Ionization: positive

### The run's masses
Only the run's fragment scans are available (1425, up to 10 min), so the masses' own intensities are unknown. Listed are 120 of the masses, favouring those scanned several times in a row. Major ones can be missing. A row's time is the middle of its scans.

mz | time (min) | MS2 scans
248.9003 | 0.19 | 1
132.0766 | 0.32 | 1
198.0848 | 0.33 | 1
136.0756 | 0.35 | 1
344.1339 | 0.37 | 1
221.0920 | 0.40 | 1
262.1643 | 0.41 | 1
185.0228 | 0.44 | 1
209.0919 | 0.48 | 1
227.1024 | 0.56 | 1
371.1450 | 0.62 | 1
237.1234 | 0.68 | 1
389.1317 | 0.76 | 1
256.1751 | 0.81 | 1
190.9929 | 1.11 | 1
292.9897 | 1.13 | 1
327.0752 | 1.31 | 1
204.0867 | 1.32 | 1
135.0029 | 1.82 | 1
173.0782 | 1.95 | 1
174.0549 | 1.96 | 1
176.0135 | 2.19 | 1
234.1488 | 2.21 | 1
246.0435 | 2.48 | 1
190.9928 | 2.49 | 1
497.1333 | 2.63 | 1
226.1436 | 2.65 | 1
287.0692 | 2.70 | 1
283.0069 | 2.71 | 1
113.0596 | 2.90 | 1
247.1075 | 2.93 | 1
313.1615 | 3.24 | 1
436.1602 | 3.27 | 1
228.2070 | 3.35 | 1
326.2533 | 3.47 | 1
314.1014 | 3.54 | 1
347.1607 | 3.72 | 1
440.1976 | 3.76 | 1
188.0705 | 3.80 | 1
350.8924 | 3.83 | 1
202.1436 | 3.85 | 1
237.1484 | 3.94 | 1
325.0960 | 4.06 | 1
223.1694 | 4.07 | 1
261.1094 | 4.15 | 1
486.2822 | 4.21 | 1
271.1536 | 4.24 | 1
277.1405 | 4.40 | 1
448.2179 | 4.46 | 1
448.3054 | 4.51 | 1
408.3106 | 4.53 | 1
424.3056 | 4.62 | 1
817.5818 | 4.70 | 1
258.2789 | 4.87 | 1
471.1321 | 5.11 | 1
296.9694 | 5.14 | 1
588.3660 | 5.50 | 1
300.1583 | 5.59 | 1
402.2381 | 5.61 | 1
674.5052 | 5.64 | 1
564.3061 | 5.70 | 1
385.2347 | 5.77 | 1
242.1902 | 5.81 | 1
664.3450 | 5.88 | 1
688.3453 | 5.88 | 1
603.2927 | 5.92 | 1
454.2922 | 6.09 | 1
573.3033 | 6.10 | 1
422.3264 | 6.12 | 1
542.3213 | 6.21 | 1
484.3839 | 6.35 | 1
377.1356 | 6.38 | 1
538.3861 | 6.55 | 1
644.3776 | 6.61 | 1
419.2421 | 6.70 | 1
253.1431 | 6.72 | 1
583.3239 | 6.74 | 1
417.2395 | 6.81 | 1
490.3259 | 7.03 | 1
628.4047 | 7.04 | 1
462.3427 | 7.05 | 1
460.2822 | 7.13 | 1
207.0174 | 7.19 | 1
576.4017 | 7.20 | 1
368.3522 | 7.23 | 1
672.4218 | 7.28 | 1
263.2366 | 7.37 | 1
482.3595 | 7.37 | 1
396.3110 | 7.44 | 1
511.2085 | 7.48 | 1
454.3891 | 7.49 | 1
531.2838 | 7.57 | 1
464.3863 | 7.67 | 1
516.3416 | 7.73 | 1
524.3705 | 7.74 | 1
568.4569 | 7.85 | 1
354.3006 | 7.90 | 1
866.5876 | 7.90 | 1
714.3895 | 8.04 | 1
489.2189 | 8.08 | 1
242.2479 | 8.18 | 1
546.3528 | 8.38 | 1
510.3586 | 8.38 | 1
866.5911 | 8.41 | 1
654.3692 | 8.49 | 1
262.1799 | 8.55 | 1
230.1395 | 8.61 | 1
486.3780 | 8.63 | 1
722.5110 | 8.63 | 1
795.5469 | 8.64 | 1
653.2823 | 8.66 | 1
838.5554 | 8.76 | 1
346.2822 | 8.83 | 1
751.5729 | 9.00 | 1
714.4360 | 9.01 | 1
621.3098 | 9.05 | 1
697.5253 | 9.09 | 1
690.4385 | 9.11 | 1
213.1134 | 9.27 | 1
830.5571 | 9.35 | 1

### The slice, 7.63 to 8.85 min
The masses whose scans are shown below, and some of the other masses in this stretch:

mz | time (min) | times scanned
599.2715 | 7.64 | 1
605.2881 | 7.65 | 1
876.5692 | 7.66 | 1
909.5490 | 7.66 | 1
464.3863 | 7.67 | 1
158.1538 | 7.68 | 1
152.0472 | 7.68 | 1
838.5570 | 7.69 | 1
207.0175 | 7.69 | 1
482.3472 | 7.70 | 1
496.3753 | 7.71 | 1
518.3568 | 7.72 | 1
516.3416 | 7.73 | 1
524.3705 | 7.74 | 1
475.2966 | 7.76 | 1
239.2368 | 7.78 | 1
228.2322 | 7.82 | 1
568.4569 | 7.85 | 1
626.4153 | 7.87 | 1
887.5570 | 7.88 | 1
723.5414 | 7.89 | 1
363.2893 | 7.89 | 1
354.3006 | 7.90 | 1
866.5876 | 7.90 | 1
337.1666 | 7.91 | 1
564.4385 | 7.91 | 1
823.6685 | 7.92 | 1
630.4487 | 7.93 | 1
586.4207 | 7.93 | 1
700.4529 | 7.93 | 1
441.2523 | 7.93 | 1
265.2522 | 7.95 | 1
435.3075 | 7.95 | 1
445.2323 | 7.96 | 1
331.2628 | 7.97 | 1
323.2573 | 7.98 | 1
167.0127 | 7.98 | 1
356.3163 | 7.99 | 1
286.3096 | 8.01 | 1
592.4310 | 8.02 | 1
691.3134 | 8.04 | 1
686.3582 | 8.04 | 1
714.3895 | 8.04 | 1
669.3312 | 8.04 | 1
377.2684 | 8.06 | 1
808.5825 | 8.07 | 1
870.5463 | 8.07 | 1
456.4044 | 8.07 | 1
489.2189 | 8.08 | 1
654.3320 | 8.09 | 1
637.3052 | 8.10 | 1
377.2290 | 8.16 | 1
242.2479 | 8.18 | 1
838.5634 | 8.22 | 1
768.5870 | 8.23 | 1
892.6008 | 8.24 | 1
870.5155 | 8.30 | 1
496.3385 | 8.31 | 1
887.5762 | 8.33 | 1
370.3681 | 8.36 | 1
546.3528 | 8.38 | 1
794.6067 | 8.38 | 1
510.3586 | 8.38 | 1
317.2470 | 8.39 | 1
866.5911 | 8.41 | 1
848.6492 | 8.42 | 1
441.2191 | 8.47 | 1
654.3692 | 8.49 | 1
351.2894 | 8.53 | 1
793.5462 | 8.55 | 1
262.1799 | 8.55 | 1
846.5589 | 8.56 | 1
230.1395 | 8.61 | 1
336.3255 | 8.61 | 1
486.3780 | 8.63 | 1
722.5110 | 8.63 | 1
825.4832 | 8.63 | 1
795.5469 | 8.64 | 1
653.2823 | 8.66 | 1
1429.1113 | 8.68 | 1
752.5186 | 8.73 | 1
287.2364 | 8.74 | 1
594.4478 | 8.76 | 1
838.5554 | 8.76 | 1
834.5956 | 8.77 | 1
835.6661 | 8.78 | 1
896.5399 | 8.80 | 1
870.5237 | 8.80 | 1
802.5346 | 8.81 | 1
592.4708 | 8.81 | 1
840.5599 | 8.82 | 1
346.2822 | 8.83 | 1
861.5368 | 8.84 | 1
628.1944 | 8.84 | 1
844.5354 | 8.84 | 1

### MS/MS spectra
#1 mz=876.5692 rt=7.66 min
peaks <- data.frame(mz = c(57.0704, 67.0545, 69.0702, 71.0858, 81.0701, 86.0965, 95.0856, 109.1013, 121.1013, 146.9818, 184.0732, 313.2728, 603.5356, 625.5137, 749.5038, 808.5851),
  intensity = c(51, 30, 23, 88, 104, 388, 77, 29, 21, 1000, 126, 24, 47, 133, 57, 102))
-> Low-mass fragments fit 95.0856 C7H11+, 86.0965 C5H12N+, 81.0701 C6H9+, 71.0858 C5H11+, 57.0704 C4H9+.

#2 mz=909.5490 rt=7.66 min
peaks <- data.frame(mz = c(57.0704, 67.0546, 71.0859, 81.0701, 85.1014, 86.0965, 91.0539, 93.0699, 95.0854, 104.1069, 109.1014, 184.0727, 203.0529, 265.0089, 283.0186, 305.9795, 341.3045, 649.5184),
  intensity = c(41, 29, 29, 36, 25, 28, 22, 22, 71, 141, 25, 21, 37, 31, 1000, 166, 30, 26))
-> Likely formula C47H83O13P ([M+Na]+, ion C47H83NaO13P+). This scan alone may not settle the call. (p = 0.74).
Annotated peaks: m/z 57.0704 C4H9+; m/z 95.0854 C7H11+; m/z 283.0186 C6H13NaO9P+

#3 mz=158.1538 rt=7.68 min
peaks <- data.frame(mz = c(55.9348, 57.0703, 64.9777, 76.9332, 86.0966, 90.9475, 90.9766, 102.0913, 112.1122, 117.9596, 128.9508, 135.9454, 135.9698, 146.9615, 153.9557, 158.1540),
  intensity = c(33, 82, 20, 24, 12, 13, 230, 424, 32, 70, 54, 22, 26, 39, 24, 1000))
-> Likely formula C9H19NO ([M+H]+, ion C9H20NO+). This scan alone may not settle the call. (p = 0.83).
Ranked candidates for C9H19NO [M+H]+: 3-methyl-N-(2-methylpropyl)butanamide, CC(C)CNC(=O)CC(C)C, p=0.05; N-(2-methylpropyl)pentanamide, CCCCC(=O)NCC(C)C, p=0.05; N,N-dibutylformamide, CCCCN(C=O)CCCC, p=0.04; not listed, p=0.86
Annotated peaks: m/z 57.0703 C4H9+; m/z 102.0913 C5H12NO+; m/z 112.1122 C7H14N+; m/z 158.1540 C9H20NO+ precursor

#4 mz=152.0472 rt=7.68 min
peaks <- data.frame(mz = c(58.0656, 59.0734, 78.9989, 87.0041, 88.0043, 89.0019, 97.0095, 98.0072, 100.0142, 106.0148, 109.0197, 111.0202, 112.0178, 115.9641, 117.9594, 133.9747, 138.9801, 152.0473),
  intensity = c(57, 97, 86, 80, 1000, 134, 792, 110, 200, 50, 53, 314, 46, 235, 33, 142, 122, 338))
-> Best ion formula, uncertain: C6H11KNO+. Another ion of the same compound would help confirm this. Much of the strong signal is not assigned to this ion.

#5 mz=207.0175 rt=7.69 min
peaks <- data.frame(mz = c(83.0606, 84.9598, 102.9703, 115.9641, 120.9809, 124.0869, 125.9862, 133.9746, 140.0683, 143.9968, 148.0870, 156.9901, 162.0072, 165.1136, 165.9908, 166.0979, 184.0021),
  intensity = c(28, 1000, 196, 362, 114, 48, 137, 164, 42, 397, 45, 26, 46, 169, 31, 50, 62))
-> Reads as inorganic or metal-containing ion. (p = 0.80)

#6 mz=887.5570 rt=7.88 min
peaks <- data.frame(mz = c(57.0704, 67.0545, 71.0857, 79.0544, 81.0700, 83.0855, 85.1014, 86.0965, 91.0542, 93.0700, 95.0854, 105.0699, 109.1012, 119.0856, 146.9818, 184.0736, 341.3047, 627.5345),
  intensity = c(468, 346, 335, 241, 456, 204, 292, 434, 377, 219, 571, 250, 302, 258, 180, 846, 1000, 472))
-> Low-mass fragments fit 119.0856 C9H11+, 109.1012 C8H13+, 105.0699 C8H9+, 95.0854 C7H11+, 93.0700 C7H9+, 91.0542 C7H7+, 86.0965 C5H12N+, 85.1014 C6H13+, 83.0855 C6H11+, 81.0700 C6H9+, 79.0544 C6H7+, 71.0857 C5H11+, 67.0545 C5H7+, 57.0704 C4H9+.

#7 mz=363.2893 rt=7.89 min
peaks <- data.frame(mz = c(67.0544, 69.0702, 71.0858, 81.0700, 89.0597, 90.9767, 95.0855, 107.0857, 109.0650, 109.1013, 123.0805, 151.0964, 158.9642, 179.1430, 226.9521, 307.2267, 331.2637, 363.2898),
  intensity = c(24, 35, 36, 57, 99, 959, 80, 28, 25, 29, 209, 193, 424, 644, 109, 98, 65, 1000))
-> Ion formula C23H39O3+; adduct and structure open. This scan alone may not settle the call.

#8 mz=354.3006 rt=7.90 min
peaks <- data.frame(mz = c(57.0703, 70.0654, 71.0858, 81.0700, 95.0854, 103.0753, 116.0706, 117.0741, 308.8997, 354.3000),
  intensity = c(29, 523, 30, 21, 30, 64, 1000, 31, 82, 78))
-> Likely N-Palmitoyl proline, CCCCCCCCCCCCCCCC(=O)N1CCCC1C(=O)O or a close isomer (C21H39NO3, [M+H]+). (p = 0.79).
Annotated peaks: m/z 70.0654 C4H8N+; m/z 103.0753 C5H11O2+; m/z 116.0706 C5H10NO2+; m/z 354.3000 C21H40NO3+ precursor

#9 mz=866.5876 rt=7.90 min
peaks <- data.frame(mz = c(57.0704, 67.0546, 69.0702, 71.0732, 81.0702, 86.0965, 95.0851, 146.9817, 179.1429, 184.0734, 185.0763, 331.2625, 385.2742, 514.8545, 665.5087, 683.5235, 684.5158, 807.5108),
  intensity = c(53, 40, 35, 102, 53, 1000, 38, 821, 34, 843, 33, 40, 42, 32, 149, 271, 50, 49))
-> Tentatively the lipid PC 40:6;O2 (C48H84NO10P, [M+H]+). (p = 0.60).
Annotated peaks: m/z 57.0704 C4H9+; m/z 67.0546 C5H7+; m/z 81.0702 C6H9+; m/z 86.0965 C5H12N+; m/z 184.0734 C5H15NO4P+; m/z 331.2625 C22H35O2+; m/z 385.2742 C25H37O3+; m/z 684.5158 C35H75NO9P+

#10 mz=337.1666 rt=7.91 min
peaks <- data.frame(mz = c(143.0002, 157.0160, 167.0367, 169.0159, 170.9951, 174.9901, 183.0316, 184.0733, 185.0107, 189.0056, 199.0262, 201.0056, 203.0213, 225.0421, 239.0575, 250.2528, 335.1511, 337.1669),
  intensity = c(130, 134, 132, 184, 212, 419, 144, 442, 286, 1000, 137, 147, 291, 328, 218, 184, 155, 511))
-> Reads as metal adduct ion. (p = 0.88)

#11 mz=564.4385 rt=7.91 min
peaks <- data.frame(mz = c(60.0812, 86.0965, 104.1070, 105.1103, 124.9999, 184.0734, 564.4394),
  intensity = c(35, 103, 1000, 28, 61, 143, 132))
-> Likely formula C30H62NO6P ([M+H]+, ion C30H63NO6P+). (p = 0.94). Class: Glycerophospholipids.
Annotated peaks: m/z 86.0965 C5H12N+; m/z 104.1070 C5H14NO+; m/z 124.9999 C2H6O4P+; m/z 184.0734 C5H15NO4P+; m/z 564.4394 C30H63NO6P+ precursor

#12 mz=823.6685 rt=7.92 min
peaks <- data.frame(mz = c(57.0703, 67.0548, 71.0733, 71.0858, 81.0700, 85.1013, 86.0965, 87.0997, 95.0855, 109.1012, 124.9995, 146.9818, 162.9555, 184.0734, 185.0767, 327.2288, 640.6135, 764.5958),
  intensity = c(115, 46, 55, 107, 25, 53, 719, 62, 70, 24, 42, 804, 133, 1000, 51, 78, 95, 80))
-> Best ion formula, uncertain: C46H93N2NaO6P+. (p = 0.58).
Annotated peaks: m/z 57.0703 C4H9+; m/z 67.0548 C5H7+; m/z 71.0858 C5H11+; m/z 85.1013 C6H13+; m/z 86.0965 C5H12N+; m/z 95.0855 C7H11+; m/z 146.9818 C2H5NaO4P+

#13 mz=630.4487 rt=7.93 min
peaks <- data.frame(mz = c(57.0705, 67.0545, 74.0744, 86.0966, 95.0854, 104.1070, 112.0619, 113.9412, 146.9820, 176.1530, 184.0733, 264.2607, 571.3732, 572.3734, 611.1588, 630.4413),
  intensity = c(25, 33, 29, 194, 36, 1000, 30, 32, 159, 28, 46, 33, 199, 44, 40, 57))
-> Tentatively the lipid LPC 24:0 (C32H66NO7P, [M+Na]+). (p = 0.51).
Annotated peaks: m/z 86.0966 C5H12N+; m/z 104.1070 C5H14NO+; m/z 146.9820 C2H5NaO4P+; m/z 571.3732 C29H57NaO7P+; m/z 630.4413 C32H66NNaO7P+ precursor

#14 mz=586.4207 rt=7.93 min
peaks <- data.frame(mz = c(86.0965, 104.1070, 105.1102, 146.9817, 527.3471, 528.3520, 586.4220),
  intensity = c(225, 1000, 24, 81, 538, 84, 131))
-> Comes out with scan 11, and the two masses fit one molecule, C30H62NO6P, as [M+H]+ there and [M+Na]+ here. Probably LPC O-22:1, C30H62NO6P, as [M+Na]+. (p = 0.89).
Annotated peaks: m/z 86.0965 C5H12N+; m/z 104.1070 C5H14NO+; m/z 146.9817 C2H5NaO4P+; m/z 527.3471 C27H53NaO6P+; m/z 586.4220 C30H62NNaO6P+ precursor

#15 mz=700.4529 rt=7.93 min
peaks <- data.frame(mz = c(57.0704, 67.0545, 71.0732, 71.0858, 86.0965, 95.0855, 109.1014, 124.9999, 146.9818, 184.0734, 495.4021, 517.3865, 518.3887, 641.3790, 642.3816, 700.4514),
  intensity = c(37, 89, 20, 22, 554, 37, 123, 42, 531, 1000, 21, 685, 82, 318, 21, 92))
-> Best ion formula, uncertain: C35H68NNaO9P+. (p = 0.62).
Annotated peaks: m/z 67.0545 C5H7+; m/z 86.0965 C5H12N+; m/z 109.1014 C8H13+; m/z 146.9818 C2H5NaO4P+; m/z 517.3865 C30H54NaO5+; m/z 641.3790 C32H59NaO9P+; m/z 700.4514 C35H68NNaO9P+ precursor

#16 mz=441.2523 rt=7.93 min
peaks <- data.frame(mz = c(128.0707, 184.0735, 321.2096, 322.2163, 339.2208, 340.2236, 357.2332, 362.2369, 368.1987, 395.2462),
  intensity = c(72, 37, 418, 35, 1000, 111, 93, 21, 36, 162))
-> Precursor loses CH2O2 to 395.2462. Low-mass fragments fit 128.0707 C6H10NO2+. Ranked ion formulas (unconfirmed): C21H37N4O4S+ 0.24.

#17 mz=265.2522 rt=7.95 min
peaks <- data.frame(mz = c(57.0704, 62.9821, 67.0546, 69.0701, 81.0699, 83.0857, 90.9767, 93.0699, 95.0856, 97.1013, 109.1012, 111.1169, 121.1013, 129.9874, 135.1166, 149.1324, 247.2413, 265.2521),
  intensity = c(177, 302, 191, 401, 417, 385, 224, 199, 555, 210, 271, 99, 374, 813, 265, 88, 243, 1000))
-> Ion formula C18H33O+; adduct and structure open. (p = 1.00). Class: Fatty Acyls.
Annotated peaks: m/z 57.0704 C4H9+; m/z 67.0546 C5H7+; m/z 69.0701 C5H9+; m/z 81.0699 C6H9+; m/z 83.0857 C6H11+; m/z 93.0699 C7H9+; m/z 95.0856 C7H11+; m/z 97.1013 C7H13+; m/z 109.1012 C8H13+; m/z 111.1169 C8H15+; m/z 121.1013 C9H13+; m/z 135.1166 C10H15+; m/z 149.1324 C11H17+; m/z 247.2413 C18H31+; m/z 265.2521 C18H33O+ precursor

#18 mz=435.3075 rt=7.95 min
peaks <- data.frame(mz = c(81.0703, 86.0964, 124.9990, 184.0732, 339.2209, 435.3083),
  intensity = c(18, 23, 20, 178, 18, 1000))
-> Low-mass fragments fit 86.0964 C5H12N+, 81.0703 C6H9+.

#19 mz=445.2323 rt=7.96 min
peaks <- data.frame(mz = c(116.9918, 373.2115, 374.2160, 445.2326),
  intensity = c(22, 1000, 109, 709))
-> Best ion formula, uncertain: C20H39NaO7P+. This scan alone may not settle the call. (p = 0.70).
Annotated peaks: m/z 373.2115 C17H35NaO5P+; m/z 445.2326 C20H39NaO7P+ precursor

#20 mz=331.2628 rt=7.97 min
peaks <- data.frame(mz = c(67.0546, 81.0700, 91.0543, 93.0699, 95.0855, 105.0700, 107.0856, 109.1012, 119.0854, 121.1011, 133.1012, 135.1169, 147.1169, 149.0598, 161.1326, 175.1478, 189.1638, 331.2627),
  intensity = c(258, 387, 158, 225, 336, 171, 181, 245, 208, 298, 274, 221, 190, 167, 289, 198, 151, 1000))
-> Tentatively the lipid FA 22:4;O (C22H36O3, [M+H-H2O]+). (p = 0.84).
Annotated peaks: m/z 67.0546 C5H7+; m/z 81.0700 C6H9+; m/z 91.0543 C7H7+; m/z 93.0699 C7H9+; m/z 95.0855 C7H11+; m/z 105.0700 C8H9+; m/z 107.0856 C8H11+; m/z 109.1012 C8H13+; m/z 119.0854 C9H11+; m/z 121.1011 C9H13+; m/z 133.1012 C10H13+; m/z 135.1169 C10H15+; m/z 147.1169 C11H15+; m/z 149.0598 C9H9O2+; m/z 161.1326 C12H17+; m/z 175.1478 C13H19+; m/z 189.1638 C14H21+; m/z 331.2627 C22H35O2+ precursor

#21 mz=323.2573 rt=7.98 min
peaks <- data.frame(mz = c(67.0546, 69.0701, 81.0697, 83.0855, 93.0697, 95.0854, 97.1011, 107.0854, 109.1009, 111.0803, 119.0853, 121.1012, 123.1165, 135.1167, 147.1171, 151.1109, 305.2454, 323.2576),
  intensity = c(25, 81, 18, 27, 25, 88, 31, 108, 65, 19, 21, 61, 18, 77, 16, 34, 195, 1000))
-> Likely formula C20H34O3 ([M+H]+, ion C20H35O3+). (p = 0.85).
Ranked candidates for C20H34O3 [M+H]+: CCCc1oc(CCCCCCCCCCC(=O)O)c(C)c1C, p=0.19; CCCCCc1oc(CCCCCCCCC(=O)O)c(C)c1C, p=0.10; not listed, p=0.71
Annotated peaks: m/z 67.0546 C5H7+; m/z 69.0701 C5H9+; m/z 81.0697 C6H9+; m/z 83.0855 C6H11+; m/z 93.0697 C7H9+; m/z 95.0854 C7H11+; m/z 97.1011 C7H13+; m/z 107.0854 C8H11+; m/z 109.1009 C8H13+; m/z 111.0803 C7H11O+; m/z 119.0853 C9H11+; m/z 121.1012 C9H13+; m/z 123.1165 C9H15+; m/z 135.1167 C10H15+; m/z 147.1171 C11H15+; m/z 151.1109 C10H15O+; m/z 323.2576 C20H35O3+ precursor

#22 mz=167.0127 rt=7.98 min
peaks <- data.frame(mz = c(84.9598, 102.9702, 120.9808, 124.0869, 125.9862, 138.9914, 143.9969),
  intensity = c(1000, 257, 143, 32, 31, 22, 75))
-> Reads as inorganic or metal-containing ion. (p = 0.80)

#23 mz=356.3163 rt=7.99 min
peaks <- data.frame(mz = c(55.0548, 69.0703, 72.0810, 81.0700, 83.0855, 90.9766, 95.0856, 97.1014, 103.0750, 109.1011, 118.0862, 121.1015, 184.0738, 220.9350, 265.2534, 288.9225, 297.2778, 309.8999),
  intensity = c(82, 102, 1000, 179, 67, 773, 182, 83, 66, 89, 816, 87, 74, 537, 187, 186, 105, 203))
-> [M+H]+ of C21H41NO3; a weak lead is 2-(hexadecanoylamino)pentanoic acid, CCCCCCCCCCCCCCCC(=O)NC(CCC)C(=O)O or something close to it. (p = 0.60).
Annotated peaks: m/z 55.0548 C4H7+; m/z 69.0703 C5H9+; m/z 72.0810 C4H10N+; m/z 81.0700 C6H9+; m/z 83.0855 C6H11+; m/z 95.0856 C7H11+; m/z 97.1014 C7H13+; m/z 103.0750 C5H11O2+; m/z 109.1011 C8H13+; m/z 118.0862 C5H12NO2+; m/z 121.1015 C9H13+; m/z 265.2534 C18H33O+; m/z 297.2778 C19H37O2+

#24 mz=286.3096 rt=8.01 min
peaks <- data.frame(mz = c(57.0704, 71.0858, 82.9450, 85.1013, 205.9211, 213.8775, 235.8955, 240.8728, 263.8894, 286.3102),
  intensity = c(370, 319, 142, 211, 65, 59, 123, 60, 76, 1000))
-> Ranked ion formulas (unconfirmed): C18H40NO+ 0.60. If C18H40NO+: assigned product ions: 85.1013 C6H13+, 71.0858 C5H11+, 57.0704 C4H9+.

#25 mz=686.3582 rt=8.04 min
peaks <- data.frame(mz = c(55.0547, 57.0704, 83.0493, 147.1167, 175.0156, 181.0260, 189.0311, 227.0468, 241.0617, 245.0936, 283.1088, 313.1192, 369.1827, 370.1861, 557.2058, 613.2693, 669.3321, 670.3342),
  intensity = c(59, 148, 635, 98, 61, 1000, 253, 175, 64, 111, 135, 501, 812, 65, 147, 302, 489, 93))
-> Likely formula C34H54O9P2 ([M+NH4]+, ion C34H58NO9P2+). (p = 0.79).
Annotated peaks: m/z 55.0547 C4H7+; m/z 57.0704 C4H9+; m/z 83.0493 C5H7O+; m/z 147.1167 C11H15+; m/z 175.0156 C6H8O4P+; m/z 181.0260 C5H10O5P+; m/z 189.0311 C7H10O4P+; m/z 227.0468 C10H12O4P+; m/z 241.0617 C11H14O4P+; m/z 245.0936 C11H18O4P+; m/z 283.1088 C14H20O4P+; m/z 313.1192 C15H22O5P+; m/z 369.1827 C19H30O5P+; m/z 557.2058 C26H39O9P2+; m/z 613.2693 C30H47O9P2+; m/z 669.3321 C34H55O9P2+

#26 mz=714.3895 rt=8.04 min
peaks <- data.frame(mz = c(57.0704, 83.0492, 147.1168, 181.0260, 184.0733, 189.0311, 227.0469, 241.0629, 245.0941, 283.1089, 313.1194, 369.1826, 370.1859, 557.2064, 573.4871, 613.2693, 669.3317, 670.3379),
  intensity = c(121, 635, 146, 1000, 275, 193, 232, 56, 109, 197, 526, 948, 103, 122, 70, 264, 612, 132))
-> Precursor loses C2H7N to 669.3317. Low-mass fragments fit 147.1168 C11H15+, 83.0492 C5H7O+, 57.0704 C4H9+.

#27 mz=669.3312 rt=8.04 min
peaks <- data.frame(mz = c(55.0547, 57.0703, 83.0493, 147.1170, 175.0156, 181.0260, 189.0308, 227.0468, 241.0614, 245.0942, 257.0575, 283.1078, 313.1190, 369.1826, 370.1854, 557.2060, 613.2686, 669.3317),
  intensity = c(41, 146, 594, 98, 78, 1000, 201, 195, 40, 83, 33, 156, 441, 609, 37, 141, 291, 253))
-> Appears at about the same time as scan 25, and together they fit one molecule, C34H54O9P2, as [M+NH4]+ there and [M+H]+ here. That would make the ion C34H55O9P2+.
Ranked candidates for C34H54O9P2 [M+H]+: COP(=O)(OCC1(CO)COP(=O)(Oc2ccc(C(C)(C)C)cc2C(C)(C)C)OC1)Oc1ccc(C(C)(C)C)cc1C(C)(C)C (in silico), p=0.19; not listed, p=0.81
Annotated peaks: m/z 55.0547 C4H7+; m/z 57.0703 C4H9+; m/z 83.0493 C5H7O+; m/z 147.1170 C11H15+; m/z 175.0156 C6H8O4P+; m/z 181.0260 C5H10O5P+; m/z 189.0308 C7H10O4P+; m/z 227.0468 C10H12O4P+; m/z 245.0942 C11H18O4P+; m/z 313.1190 C15H22O5P+; m/z 369.1826 C19H30O5P+; m/z 557.2060 C26H39O9P2+; m/z 613.2686 C30H47O9P2+; m/z 669.3317 C34H55O9P2+ precursor

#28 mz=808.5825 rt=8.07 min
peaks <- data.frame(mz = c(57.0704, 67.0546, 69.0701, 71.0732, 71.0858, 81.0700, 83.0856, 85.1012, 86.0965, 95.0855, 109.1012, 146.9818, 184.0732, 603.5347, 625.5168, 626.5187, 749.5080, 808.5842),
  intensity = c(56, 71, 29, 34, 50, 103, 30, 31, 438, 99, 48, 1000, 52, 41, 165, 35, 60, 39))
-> Likely formula C44H84NO8P ([M+Na]+, ion C44H84NNaO8P+). (p = 0.73).
Annotated peaks: m/z 57.0704 C4H9+; m/z 67.0546 C5H7+; m/z 71.0858 C5H11+; m/z 81.0700 C6H9+; m/z 86.0965 C5H12N+; m/z 95.0855 C7H11+; m/z 109.1012 C8H13+; m/z 146.9818 C2H5NaO4P+; m/z 603.5347 C39H71O4+; m/z 749.5080 C41H75NaO8P+; m/z 808.5842 C44H84NNaO8P+ precursor

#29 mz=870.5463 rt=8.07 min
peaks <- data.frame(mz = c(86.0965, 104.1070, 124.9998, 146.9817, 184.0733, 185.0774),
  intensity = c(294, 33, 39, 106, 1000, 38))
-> Best ion formula, uncertain: C46H81NO12P+. (p = 0.76).
Ranked candidates: CCCCCC(O)C=CC1C(=O)CC(O)C1CCCCCCC(=O)OC(COC(=O)CCCCCCCCc1oc(CCC)c(C)c1C)COP(=O)(O)OCC[N+](C)(C)C as [M+H]+, p=0.15; CCCCCC(O)C=CC1C(=O)CC(O)C1CCCCCCC(=O)OCC(COP(=O)(O)OCC[N+](C)(C)C)OC(=O)CCCCCCCCc1oc(CCC)c(C)c1C as [M+H]+, p=0.08; CCC=CCC(C=CC1C2CC(OO2)C1CC=CCCCC(=O)OC(COC(=O)CCCCCCCC=CCCCCCCCC)COP(=O)([O-])OCC[N+](C)(C)C)OO as [M+H]+, p=0.03; not listed, p=0.74
Annotated peaks: m/z 86.0965 C5H12N+; m/z 184.0733 C5H15NO4P+

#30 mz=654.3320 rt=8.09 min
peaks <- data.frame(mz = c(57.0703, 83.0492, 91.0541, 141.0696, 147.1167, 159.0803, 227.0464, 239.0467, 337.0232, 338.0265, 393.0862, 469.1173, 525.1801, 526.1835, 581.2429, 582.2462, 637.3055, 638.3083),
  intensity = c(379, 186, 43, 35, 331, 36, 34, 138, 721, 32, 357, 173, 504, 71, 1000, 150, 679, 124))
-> [M+NH4]+ of C33H50O8P2; best candidate, uncertain: CC(C)(C)c1ccc(OP2(=O)OCC3(CO2)COP(=O)(Oc2ccc(C(C)(C)C)cc2C(C)(C)C)OC3)c(C(C)(C)C)c1. (p = 0.64).
Ranked candidates for C33H50O8P2 [M+NH4]+: CC(C)(C)c1ccc(OP2(=O)OCC3(CO2)COP(=O)(Oc2ccc(C(C)(C)C)cc2C(C)(C)C)OC3)c(C(C)(C)C)c1, p=0.64; not listed, p=0.36
Annotated peaks: m/z 57.0703 C4H9+; m/z 83.0492 C5H7O+; m/z 91.0541 C7H7+; m/z 147.1167 C11H15+; m/z 239.0467 C11H12O4P+; m/z 337.0232 C11H15O8P2+; m/z 393.0862 C15H23O8P2+; m/z 469.1173 C21H27O8P2+; m/z 525.1801 C25H35O8P2+; m/z 581.2429 C29H43O8P2+; m/z 637.3055 C33H51O8P2+

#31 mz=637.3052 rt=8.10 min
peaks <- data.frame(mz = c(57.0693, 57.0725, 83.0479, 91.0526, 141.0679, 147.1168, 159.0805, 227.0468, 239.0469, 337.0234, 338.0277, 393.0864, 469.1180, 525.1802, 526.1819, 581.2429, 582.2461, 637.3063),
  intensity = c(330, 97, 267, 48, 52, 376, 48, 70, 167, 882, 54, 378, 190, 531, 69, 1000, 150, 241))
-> Elutes with scan 30, and together they fit one molecule, C33H50O8P2, as [M+NH4]+ there and [M+H]+ here. [M+H]+ of C33H50O8P2; best candidate, uncertain: CC(C)(C)c1ccc(OP2(=O)OCC3(CO2)COP(=O)(Oc2ccc(C(C)(C)C)cc2C(C)(C)C)OC3)c(C(C)(C)C)c1. (p = 0.64).
Ranked candidates for C33H50O8P2 [M+H]+: CC(C)(C)c1ccc(OP2(=O)OCC3(CO2)COP(=O)(Oc2ccc(C(C)(C)C)cc2C(C)(C)C)OC3)c(C(C)(C)C)c1, p=0.64; not listed, p=0.36
Annotated peaks: m/z 57.0693 C4H9+; m/z 141.0679 C4H14O3P+; m/z 147.1168 C11H15+; m/z 159.0805 C11H11O+; m/z 227.0468 C10H12O4P+; m/z 239.0469 C11H12O4P+; m/z 337.0234 C11H15O8P2+; m/z 393.0864 C15H23O8P2+; m/z 469.1180 C21H27O8P2+; m/z 525.1802 C25H35O8P2+; m/z 581.2429 C29H43O8P2+; m/z 637.3063 C33H51O8P2+ precursor

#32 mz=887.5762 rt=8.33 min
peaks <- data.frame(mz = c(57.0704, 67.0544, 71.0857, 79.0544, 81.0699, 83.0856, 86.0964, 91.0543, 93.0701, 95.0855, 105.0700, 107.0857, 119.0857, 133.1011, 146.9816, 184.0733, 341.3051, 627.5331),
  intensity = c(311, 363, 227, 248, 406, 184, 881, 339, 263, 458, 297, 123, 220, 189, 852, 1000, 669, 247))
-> Best ion formula, uncertain: C46H84N2O12P+. Another ion of the same compound would help confirm this. (p = 0.69).
Annotated peaks: m/z 57.0704 C4H9+; m/z 67.0544 C5H7+; m/z 71.0857 C5H11+; m/z 79.0544 C6H7+; m/z 81.0699 C6H9+; m/z 83.0856 C6H11+; m/z 86.0964 C5H12N+; m/z 91.0543 C7H7+; m/z 93.0701 C7H9+; m/z 95.0855 C7H11+; m/z 105.0700 C8H9+; m/z 107.0857 C8H11+; m/z 119.0857 C9H11+; m/z 133.1011 C10H13+; m/z 184.0733 C5H15NO4P+; m/z 341.3051 C21H41O3+; m/z 627.5331 C41H71O4+

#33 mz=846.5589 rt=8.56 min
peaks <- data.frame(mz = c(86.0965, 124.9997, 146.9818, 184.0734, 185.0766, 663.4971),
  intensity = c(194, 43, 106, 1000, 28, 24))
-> Tentatively the lipid PC 40:7;O2 (C48H82NO10P, [M+H-H2O]+). (p = 0.66).
Annotated peaks: m/z 86.0965 C5H12N+; m/z 124.9997 C2H6O4P+; m/z 184.0734 C5H15NO4P+

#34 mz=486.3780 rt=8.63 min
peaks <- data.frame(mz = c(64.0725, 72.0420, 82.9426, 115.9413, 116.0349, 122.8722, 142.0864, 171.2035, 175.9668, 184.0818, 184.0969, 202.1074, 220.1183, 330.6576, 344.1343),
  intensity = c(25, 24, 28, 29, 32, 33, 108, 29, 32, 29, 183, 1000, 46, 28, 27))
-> Ion formula C27H52NO6+; adduct and structure open. (p = 0.99). Class: Carboxylic acids and derivatives.
Annotated peaks: m/z 142.0864 C7H12NO2+; m/z 184.0969 C9H14NO3+; m/z 202.1074 C9H16NO4+; m/z 220.1183 C9H18NO5+

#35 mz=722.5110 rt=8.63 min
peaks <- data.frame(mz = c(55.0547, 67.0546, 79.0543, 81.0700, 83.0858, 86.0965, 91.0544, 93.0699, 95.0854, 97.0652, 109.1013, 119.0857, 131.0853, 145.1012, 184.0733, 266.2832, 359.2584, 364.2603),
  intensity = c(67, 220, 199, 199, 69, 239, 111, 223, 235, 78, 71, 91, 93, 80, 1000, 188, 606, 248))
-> Ion formula C41H73NO7P+; adduct and structure open. (p = 0.99).
Annotated peaks: m/z 55.0547 C4H7+; m/z 67.0546 C5H7+; m/z 79.0543 C6H7+; m/z 81.0700 C6H9+; m/z 83.0858 C6H11+; m/z 86.0965 C5H12N+; m/z 91.0544 C7H7+; m/z 93.0699 C7H9+; m/z 95.0854 C7H11+; m/z 97.0652 C6H9O+; m/z 109.1013 C8H13+; m/z 119.0857 C9H11+; m/z 131.0853 C10H11+; m/z 145.1012 C11H13+; m/z 184.0733 C5H15NO4P+; m/z 266.2832 C18H36N+; m/z 359.2584 C23H35O3+; m/z 364.2603 C18H39NO4P+

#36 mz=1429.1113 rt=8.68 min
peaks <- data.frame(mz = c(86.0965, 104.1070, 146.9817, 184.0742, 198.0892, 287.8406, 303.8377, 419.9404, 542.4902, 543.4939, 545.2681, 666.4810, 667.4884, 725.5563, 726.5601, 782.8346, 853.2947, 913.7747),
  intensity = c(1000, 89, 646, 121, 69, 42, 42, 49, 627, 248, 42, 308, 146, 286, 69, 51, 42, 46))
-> Low-mass fragments fit 104.1070 C5H14NO+, 86.0965 C5H12N+.

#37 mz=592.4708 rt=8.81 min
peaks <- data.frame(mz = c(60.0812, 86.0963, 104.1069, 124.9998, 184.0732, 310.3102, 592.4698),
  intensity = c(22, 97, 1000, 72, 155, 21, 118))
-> [M+H]+ of LPC O-24:1, C32H66NO6P. (p = 0.95).
Annotated peaks: m/z 86.0963 C5H12N+; m/z 104.1069 C5H14NO+; m/z 124.9998 C2H6O4P+; m/z 184.0732 C5H15NO4P+; m/z 592.4698 C32H67NO6P+ precursor

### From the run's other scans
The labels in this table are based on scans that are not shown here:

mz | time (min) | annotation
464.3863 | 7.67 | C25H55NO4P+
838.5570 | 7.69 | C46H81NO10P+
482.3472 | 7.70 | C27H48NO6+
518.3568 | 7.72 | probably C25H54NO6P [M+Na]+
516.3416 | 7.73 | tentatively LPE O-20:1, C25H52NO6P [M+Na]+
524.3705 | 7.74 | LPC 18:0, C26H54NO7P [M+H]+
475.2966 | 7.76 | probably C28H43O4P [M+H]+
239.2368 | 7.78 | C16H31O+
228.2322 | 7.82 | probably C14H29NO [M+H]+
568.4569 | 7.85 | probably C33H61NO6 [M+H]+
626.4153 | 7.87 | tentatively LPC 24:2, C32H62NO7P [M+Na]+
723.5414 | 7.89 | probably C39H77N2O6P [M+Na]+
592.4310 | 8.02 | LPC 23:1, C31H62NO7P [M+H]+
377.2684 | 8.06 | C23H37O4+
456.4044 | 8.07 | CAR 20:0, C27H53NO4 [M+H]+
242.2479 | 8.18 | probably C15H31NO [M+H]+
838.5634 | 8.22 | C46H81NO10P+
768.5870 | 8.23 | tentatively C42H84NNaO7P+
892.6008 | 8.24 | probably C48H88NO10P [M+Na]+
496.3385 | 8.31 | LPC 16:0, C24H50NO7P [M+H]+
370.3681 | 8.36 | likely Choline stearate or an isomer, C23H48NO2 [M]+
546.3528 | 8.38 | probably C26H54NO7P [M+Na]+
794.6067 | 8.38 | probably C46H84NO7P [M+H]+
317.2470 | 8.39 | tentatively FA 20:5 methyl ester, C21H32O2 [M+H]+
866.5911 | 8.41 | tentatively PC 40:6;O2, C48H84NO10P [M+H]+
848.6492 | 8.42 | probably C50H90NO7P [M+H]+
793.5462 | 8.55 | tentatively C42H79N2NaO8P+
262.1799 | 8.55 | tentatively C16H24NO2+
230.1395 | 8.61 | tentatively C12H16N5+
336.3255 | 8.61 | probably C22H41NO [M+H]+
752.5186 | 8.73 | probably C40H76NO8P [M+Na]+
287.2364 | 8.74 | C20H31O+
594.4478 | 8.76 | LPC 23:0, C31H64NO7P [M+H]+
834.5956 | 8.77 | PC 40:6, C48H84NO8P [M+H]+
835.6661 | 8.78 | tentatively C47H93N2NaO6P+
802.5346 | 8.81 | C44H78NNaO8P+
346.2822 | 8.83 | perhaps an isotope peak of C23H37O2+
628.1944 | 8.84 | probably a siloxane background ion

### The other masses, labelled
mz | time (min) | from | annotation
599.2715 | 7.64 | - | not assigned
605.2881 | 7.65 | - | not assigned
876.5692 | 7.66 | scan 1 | not assigned
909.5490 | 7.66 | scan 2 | probably C47H83O13P [M+Na]+
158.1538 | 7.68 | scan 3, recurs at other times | probably C9H19NO [M+H]+ (perhaps background, or a peak's tail)
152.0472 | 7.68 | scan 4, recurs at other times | tentatively C6H11KNO+ (the spectrum may be mixed) (perhaps background, or a peak's tail)
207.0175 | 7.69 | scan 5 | probably an inorganic or metal-containing ion
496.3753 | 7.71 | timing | probably [M+H]+ of the molecule that gives 518.3568 (C25H54NO6P)
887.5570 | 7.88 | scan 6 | not assigned
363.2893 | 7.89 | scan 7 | probably C23H39O3+
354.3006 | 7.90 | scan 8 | likely N-Palmitoyl proline or an isomer, C21H39NO3 [M+H]+
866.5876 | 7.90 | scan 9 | tentatively PC 40:6;O2, C48H84NO10P [M+H]+
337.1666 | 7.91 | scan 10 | probably a metal adduct ion
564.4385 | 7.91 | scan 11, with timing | probably [M+H]+ of the molecule that gives 586.4207 (likely LPC O-22:1)
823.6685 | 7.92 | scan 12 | tentatively C46H93N2NaO6P+
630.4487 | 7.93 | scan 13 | tentatively LPC 24:0, C32H66NO7P [M+Na]+
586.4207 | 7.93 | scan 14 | likely LPC O-22:1, C30H62NO6P [M+Na]+
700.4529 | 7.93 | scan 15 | tentatively C35H68NNaO9P+
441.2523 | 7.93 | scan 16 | not assigned
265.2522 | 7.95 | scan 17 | C18H33O+
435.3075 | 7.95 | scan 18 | not assigned
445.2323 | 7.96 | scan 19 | tentatively C20H39NaO7P+
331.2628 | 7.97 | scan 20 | tentatively FA 22:4;O, C22H36O3 [M+H-H2O]+
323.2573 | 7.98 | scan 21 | probably C20H34O3 [M+H]+
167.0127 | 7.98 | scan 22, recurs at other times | probably an inorganic or metal-containing ion (perhaps background, or a peak's tail)
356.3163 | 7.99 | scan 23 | tentatively 2-(hexadecanoylamino)pentanoic acid or an isomer, C21H41NO3 [M+H]+
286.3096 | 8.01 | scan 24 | not assigned
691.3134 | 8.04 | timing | probably [M+Na]+ of the molecule that gives 669.3312 (C34H54O9P2)
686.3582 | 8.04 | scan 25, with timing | probably [M+NH4]+ of the molecule that gives 669.3312 (C34H54O9P2)
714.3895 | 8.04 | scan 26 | not assigned
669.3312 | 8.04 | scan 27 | probably C34H54O9P2 [M+H]+
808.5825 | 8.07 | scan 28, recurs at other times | probably C44H84NO8P [M+Na]+ (perhaps background, or a peak's tail)
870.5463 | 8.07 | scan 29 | tentatively C46H81NO12P+
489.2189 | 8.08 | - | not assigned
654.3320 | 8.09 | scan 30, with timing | probably [M+NH4]+ of the molecule that gives 637.3052 (C33H50O8P2), usually a lab contaminant
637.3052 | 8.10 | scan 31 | tentatively CC(C)(C)c1ccc(OP2(=O)OCC3(CO2)COP(=O)(Oc2ccc(C(C)(C)C)cc2C(C)(C)C)OC3)c(C(C)(C)C)c1, C33H50O8P2 [M+H]+, usually a lab contaminant
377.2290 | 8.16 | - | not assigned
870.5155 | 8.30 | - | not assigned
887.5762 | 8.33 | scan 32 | tentatively C46H84N2O12P+
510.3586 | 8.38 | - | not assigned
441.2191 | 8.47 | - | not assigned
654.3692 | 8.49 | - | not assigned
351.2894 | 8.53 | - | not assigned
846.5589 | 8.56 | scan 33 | tentatively PC 40:7;O2, C48H82NO10P [M+H-H2O]+
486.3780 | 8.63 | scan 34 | C27H52NO6+
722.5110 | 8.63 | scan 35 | C41H73NO7P+
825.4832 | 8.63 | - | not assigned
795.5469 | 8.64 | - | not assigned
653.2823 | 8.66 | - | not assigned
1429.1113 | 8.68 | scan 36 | not assigned
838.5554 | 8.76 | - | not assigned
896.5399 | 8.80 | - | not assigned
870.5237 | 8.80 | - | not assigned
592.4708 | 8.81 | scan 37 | LPC O-24:1, C32H66NO6P [M+H]+
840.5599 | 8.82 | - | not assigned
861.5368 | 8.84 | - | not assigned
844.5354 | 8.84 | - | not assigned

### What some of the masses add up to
- At 7.72 min, 2 masses probably come from one molecule, C25H54NO6P: 518.3568 [M+Na]+ and 496.3753 [M+H]+.
- At 7.93 min, 2 masses probably come from one molecule, likely LPC O-22:1 (C30H62NO6P): 586.4207 [M+Na]+ and 564.4385 [M+H]+.
- At 8.04 min, 3 masses probably come from one molecule, C34H54O9P2: 669.3312 [M+H]+, 691.3134 [M+Na]+ and 686.3582 [M+NH4]+.
- At 8.10 min, 2 masses probably come from one molecule, tentatively CC(C)(C)c1ccc(OP2(=O)OCC3(CO2)COP(=O)(Oc2ccc(C(C)(C)C)cc2C(C)(C)C)OC3)c(C(C)(C)C)c1 (C33H50O8P2), usually a lab contaminant: 637.3052 [M+H]+ and 654.3320 [M+NH4]+.